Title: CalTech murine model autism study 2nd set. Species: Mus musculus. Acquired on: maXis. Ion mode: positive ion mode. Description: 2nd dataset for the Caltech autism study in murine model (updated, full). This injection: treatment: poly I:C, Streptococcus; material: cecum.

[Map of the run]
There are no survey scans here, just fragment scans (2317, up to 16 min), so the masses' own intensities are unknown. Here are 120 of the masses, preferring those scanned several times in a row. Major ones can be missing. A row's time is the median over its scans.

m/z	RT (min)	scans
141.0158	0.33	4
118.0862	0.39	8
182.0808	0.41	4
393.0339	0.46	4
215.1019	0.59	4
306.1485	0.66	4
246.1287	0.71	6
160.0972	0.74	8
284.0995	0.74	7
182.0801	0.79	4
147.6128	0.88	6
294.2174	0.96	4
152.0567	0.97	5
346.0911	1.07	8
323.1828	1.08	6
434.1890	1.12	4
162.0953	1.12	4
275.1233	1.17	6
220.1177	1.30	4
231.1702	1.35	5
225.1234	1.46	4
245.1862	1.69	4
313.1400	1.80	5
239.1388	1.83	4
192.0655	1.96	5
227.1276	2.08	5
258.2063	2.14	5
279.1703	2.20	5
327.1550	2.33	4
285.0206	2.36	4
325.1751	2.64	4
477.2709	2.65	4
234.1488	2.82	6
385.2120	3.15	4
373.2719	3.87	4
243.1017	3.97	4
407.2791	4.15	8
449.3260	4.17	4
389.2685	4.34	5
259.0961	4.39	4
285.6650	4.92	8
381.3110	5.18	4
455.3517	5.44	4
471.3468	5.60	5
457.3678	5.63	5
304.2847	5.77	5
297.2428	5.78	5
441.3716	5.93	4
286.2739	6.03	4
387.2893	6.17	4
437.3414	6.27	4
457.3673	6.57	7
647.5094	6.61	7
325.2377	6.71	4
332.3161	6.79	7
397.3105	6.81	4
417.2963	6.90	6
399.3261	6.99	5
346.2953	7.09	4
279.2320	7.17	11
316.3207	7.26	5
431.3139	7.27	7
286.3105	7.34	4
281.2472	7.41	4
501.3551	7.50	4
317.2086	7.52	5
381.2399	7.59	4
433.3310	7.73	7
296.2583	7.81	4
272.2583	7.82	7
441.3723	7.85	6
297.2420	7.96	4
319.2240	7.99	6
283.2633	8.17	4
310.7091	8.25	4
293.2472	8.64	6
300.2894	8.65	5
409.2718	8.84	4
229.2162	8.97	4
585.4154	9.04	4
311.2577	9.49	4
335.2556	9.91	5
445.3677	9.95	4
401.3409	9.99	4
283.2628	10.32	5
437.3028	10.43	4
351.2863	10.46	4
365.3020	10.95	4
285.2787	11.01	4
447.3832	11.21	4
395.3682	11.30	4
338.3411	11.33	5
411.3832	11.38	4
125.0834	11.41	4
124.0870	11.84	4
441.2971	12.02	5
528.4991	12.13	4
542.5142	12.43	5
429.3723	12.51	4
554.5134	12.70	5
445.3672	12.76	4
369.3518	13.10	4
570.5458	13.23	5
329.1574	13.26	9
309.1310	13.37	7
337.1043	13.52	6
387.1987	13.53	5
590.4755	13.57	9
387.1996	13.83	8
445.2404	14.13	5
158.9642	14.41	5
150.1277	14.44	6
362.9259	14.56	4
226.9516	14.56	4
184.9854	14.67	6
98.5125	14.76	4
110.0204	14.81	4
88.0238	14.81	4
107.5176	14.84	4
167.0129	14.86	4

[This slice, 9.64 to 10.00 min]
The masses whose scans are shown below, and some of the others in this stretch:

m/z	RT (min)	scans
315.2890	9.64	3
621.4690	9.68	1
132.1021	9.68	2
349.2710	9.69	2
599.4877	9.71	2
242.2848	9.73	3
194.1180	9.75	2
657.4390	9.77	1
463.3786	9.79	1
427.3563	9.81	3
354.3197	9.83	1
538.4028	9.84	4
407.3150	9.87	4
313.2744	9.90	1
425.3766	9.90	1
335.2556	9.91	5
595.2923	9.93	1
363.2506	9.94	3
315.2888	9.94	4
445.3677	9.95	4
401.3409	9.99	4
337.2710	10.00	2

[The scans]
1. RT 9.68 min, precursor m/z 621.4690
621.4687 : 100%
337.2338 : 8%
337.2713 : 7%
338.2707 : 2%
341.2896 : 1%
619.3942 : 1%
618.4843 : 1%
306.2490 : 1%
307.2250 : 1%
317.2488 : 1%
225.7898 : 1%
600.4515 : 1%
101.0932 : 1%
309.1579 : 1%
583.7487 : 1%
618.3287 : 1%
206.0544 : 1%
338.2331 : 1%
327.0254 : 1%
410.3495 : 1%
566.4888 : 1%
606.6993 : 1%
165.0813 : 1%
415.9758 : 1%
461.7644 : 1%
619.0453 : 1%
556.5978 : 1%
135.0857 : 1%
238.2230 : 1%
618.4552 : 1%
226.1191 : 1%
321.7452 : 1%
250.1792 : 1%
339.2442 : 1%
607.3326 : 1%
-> Best ion formula, uncertain: C35H66NaO7+.
Annotated peaks:
317.2488 C21H33O2+
337.2338 C18H34NaO4+
621.4687 C35H66NaO7+ (precursor)

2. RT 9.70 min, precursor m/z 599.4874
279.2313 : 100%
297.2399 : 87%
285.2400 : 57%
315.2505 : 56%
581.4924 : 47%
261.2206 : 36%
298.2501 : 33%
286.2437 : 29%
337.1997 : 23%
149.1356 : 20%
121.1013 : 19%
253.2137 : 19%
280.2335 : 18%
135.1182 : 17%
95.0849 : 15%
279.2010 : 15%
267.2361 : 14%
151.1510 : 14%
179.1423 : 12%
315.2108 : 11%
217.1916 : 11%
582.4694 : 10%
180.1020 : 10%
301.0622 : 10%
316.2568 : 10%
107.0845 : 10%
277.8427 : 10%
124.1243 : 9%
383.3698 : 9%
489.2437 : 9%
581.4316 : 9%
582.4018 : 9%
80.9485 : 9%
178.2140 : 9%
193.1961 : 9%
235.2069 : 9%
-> Best ion formula, uncertain: C35H67O7+.

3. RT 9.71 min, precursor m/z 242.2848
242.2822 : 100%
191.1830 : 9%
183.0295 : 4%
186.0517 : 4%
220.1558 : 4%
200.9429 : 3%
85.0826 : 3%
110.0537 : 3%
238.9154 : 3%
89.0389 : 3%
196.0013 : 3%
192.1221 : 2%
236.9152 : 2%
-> Best ion formula, uncertain: C16H36N+.

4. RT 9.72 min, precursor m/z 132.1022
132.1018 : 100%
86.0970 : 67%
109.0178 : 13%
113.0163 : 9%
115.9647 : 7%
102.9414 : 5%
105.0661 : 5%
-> [M+H]+ of C6H13NO2; a weak lead is Leucine, CC(C)CC(N)C(=O)O or something close to it.
Annotated peaks:
86.0970 C5H12N+
132.1018 C6H14NO2+ (precursor)

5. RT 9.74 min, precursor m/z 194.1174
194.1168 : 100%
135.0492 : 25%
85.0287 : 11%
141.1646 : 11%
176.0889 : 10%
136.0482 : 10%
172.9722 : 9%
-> Best ion formula, uncertain: C11H16NO2+.

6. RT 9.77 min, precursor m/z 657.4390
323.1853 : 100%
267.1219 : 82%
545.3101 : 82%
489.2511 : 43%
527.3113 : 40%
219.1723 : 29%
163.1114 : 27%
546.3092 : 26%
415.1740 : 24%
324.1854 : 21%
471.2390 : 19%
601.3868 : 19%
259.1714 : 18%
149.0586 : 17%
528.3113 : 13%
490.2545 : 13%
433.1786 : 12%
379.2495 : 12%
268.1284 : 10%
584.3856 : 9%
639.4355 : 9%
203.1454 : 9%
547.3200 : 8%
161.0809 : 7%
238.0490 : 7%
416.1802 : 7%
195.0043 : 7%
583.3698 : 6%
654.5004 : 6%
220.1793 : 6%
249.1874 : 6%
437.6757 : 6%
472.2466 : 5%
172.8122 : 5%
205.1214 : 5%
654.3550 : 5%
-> [M+H]+ of C39H60O8; a weak lead is CC(C)(C)c1cc(CCC(=O)OCC(CO)(CO)COC(=O)CCc2cc(C(C)(C)C)c(O)c(C(C)(C)C)c2)cc(C(C)(C)C)c1O or something close to it. Likely class: Benzene and substituted derivatives.
Annotated peaks:
149.0586 C9H9O2+
161.0809 C7H13O4+
163.1114 C11H15O+
205.1214 C13H17O2+
267.1219 C14H19O5+
323.1853 C18H27O5+
324.1854 C25H24+•
379.2495 C22H35O5+
415.1740 C23H27O7+
471.2390 C27H35O7+
489.2511 C27H37O8+
528.3113 C31H44O7+•
545.3101 C31H45O8+
Candidates for C39H60O8 [M+H]+, with the chance of each:
CC(C)(C)c1cc(CCC(=O)OCC(CO)(CO)COC(=O)CCc2cc(C(C)(C)C)c(O)c(C(C)(C)C)c2)cc(C(C)(C)C)c1O: 34%
CC(C)(C)c1cc(CCC(=O)OCC(C)(COC(=O)CCc2cc(C(C)(C)C)c(O)c(C(C)(C)C)c2)C(O)O)cc(C(C)(C)C)c1O: 4%
not listed: 62%

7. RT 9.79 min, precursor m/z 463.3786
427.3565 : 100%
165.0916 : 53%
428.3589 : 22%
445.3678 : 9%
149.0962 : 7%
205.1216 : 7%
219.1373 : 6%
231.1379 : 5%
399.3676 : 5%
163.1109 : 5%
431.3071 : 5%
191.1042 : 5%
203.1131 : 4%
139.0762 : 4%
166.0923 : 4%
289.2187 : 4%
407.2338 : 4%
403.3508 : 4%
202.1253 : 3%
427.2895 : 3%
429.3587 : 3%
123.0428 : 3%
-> [M+H]+ of C29H50O4; a weak lead is Cc1c(C)c2c(c(C)c1O)CCC(C)(CCCC(C)CCCC(C)(O)CCCC(C)(C)O)O2 or something close to it.
Annotated peaks:
139.0762 C8H11O2+
149.0962 C10H13O+
163.1109 C11H15O+
165.0916 C10H13O2+
205.1216 C13H17O2+
219.1373 C14H19O2+
231.1379 C15H19O2+
427.3565 C29H47O2+
445.3678 C29H49O3+
Candidates for C29H50O4 [M+H]+, with the chance of each:
Cc1c(C)c2c(c(C)c1O)CCC(C)(CCCC(C)CCCC(C)(O)CCCC(C)(C)O)O2: 37%
CC1=C(C)C(=O)C(CCC(C)(O)CCCC(C)CCCC(C)CCCC(C)(C)O)=C(C)C1=O: 10%
Cc1c(C)c2c(c(C)c1O)CCC(C)(CCCC(C)CC(O)CC(C)CCCC(C)(C)O)O2: 9%
Cc1c(C)c2c(c(C)c1O)CC(O)C(C)(CCCC(C)CCCC(C)CCCC(C)CO)O2 (in silico): 4%
not listed: 40%

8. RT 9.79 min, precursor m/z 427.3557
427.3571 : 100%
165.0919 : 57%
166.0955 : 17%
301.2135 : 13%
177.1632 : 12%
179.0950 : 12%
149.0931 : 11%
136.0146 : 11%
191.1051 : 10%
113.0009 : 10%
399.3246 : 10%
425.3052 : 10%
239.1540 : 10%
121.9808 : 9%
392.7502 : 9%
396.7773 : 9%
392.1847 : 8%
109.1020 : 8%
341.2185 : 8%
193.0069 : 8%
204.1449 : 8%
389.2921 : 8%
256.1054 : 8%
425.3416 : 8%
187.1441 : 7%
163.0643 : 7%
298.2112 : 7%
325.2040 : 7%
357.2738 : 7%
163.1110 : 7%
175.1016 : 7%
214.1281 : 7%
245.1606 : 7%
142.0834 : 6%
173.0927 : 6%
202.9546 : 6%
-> Appears at about the same time as scan 7, and the two masses fit one molecule, C29H50O4, as [M+H]+ there and [M+H-2H2O]+ here. So this ion is probably C29H47O2+.

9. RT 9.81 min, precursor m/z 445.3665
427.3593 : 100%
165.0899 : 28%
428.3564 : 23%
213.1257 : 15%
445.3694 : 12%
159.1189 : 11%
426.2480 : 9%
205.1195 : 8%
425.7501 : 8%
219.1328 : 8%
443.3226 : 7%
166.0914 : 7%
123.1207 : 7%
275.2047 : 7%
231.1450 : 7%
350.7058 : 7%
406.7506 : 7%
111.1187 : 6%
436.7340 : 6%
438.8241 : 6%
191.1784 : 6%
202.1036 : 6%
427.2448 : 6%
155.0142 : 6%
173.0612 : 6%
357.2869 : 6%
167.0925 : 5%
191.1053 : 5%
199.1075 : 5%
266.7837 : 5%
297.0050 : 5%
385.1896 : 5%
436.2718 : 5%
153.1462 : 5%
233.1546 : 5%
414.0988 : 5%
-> Best ion formula, uncertain: C29H49O3+.
Annotated peaks:
165.0899 C10H13O2+
191.1053 C12H15O2+
191.1784 C14H23+
213.1257 C15H17O+
233.1546 C15H21O2+
427.3593 C29H47O2+
445.3694 C29H49O3+ (precursor)
Candidates for C29H48O3 [M+H]+, with the chance of each:
b-hydroxy-4b-methyl-5a-cholest-7-ene-4a-carboxylate, CC(C)CCCC(C)C1CCC2C3=CCC4C(C)(CCC(O)C4(C)C(=O)O)C3CCC21C: 12%
not listed: 88%

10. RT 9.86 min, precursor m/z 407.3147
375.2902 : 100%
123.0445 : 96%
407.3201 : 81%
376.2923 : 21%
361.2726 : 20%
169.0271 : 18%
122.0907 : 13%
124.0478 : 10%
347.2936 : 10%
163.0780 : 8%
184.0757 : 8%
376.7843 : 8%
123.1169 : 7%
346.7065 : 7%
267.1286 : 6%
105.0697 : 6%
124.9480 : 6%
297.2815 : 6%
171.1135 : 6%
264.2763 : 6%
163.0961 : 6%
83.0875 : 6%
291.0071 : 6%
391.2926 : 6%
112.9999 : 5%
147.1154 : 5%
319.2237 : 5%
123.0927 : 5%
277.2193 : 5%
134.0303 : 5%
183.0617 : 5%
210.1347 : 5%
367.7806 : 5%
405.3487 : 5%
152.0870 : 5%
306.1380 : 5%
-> Losses from the precursor: CH4O to 375.2902, C2H6O to 361.2726. By mass alone: 123.1169 C9H15+, 105.0697 C8H9+. No formula scored well. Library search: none.

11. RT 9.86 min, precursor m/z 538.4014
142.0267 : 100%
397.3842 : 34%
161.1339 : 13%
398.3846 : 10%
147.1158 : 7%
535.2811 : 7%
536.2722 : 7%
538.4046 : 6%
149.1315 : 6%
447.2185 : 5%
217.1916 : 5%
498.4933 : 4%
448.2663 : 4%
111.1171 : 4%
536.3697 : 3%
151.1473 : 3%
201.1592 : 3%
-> Ion C31H57NO4P+, likely [M+H]+ of C31H56NO4P; structure open. Likely class: Steroids and steroid derivatives.
Annotated peaks:
142.0267 C2H9NO4P+
147.1158 C11H15+
149.1315 C11H17+
397.3842 C29H49+
538.4046 C31H57NO4P+ (precursor)

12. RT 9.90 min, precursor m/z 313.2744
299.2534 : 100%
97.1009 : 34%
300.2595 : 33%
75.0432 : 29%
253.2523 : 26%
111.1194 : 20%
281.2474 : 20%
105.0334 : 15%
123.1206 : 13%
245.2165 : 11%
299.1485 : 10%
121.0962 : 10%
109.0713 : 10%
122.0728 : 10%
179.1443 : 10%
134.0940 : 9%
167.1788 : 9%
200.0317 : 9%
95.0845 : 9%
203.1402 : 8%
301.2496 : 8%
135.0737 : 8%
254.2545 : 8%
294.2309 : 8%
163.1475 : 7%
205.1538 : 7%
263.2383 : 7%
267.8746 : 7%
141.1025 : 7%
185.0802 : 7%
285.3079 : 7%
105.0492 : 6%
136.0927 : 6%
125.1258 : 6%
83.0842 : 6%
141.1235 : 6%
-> Best ion formula, uncertain: C19H37O3+. This scan alone may not settle the call. Much of the strong signal is not assigned to this ion.

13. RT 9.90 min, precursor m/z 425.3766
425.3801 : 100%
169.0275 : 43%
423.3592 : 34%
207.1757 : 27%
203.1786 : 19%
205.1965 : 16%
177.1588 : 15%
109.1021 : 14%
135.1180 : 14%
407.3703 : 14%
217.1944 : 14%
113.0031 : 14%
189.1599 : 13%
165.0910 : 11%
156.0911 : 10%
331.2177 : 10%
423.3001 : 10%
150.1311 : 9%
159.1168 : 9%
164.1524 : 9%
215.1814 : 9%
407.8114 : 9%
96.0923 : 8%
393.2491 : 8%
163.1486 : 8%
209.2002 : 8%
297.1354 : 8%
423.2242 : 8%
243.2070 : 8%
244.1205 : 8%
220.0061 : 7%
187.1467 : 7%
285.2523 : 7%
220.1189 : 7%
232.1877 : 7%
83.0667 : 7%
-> Ion formula C30H49O+; adduct and structure open. This scan alone may not settle the call.

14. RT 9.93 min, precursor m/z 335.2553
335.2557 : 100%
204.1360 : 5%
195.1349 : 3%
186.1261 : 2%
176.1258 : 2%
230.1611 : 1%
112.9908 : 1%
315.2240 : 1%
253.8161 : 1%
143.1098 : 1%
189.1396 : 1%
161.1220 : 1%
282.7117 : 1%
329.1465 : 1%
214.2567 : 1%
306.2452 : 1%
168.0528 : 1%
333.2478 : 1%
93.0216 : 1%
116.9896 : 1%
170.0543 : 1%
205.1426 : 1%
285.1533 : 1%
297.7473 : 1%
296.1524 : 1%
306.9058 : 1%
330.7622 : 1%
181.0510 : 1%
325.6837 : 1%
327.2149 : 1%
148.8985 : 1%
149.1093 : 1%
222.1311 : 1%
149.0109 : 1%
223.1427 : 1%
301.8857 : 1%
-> Best ion formula, uncertain: C19H36NaO3+. This ion alone may not settle the call.

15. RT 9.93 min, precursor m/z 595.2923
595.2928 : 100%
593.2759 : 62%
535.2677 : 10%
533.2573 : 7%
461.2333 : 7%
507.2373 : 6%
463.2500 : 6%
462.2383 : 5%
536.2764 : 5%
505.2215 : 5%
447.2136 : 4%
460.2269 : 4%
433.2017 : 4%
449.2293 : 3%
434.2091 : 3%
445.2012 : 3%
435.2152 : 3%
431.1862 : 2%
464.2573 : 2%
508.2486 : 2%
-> Losses from the precursor: C2H4O2 to 535.2677. Candidate ion formulas, none certain: C34H43O9+, score 0.24. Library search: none.

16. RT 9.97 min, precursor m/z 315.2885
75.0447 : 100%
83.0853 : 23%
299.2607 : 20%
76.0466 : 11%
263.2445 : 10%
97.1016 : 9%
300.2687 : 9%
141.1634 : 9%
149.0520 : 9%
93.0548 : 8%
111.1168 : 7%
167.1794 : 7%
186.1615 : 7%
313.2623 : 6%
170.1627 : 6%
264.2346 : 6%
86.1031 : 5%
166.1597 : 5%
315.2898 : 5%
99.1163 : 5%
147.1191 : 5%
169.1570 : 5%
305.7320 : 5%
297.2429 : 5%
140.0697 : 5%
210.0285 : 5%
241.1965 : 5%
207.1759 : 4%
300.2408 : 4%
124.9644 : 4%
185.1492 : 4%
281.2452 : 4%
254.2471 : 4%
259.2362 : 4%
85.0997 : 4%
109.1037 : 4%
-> Best ion formula, uncertain: C19H39O3+.
Annotated peaks:
75.0447 C3H7O2+
83.0853 C6H11+
93.0548 C3H9O3+
97.1016 C7H13+
99.1163 C7H15+
111.1168 C8H15+
141.1634 C10H21+
167.1794 C12H23+
315.2898 C19H39O3+ (precursor)

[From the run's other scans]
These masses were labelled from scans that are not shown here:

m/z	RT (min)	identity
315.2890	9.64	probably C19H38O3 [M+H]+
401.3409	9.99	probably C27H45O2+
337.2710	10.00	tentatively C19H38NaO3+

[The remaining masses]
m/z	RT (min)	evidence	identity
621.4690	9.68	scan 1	tentatively C35H66NaO7+
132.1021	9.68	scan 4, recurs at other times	tentatively Leucine or an isomer, C6H13NO2 [M+H]+ (perhaps background, or a peak's tail)
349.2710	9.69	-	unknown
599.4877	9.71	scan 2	tentatively C35H67O7+
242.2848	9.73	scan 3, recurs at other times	tentatively C16H36N+ (perhaps background, or a peak's tail)
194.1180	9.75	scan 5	tentatively C11H16NO2+
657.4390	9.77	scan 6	tentatively CC(C)(C)c1cc(CCC(=O)OCC(CO)(CO)COC(=O)CCc2cc(C(C)(C)C)c(O)c(C(C)(C)C)c2)cc(C(C)(C)C)c1O or an isomer, C39H60O8 [M+H]+, usually a lab contaminant
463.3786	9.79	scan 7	tentatively Cc1c(C)c2c(c(C)c1O)CCC(C)(CCCC(C)CCCC(C)(O)CCCC(C)(C)O)O2 or an isomer, C29H50O4 [M+H]+
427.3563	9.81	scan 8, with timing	probably [M+H-2H2O]+ of the molecule that gives 463.3786 (C29H50O4)
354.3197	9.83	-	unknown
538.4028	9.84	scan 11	probably C31H56NO4P [M+H]+
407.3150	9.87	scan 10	unknown
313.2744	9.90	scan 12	tentatively C19H37O3+ (the spectrum may be mixed)
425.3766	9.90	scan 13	probably C30H49O+
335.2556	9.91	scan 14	tentatively C19H36NaO3+
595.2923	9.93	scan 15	unknown
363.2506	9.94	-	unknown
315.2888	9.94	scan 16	tentatively C19H39O3+
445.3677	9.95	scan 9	tentatively C29H49O3+

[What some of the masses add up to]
- At 9.79 min, 2 masses probably come from one molecule, tentatively Cc1c(C)c2c(c(C)c1O)CCC(C)(CCCC(C)CCCC(C)(O)CCCC(C)(C)O)O2 or an isomer (C29H50O4): 463.3786 [M+H]+ and 427.3563 [M+H-2H2O]+.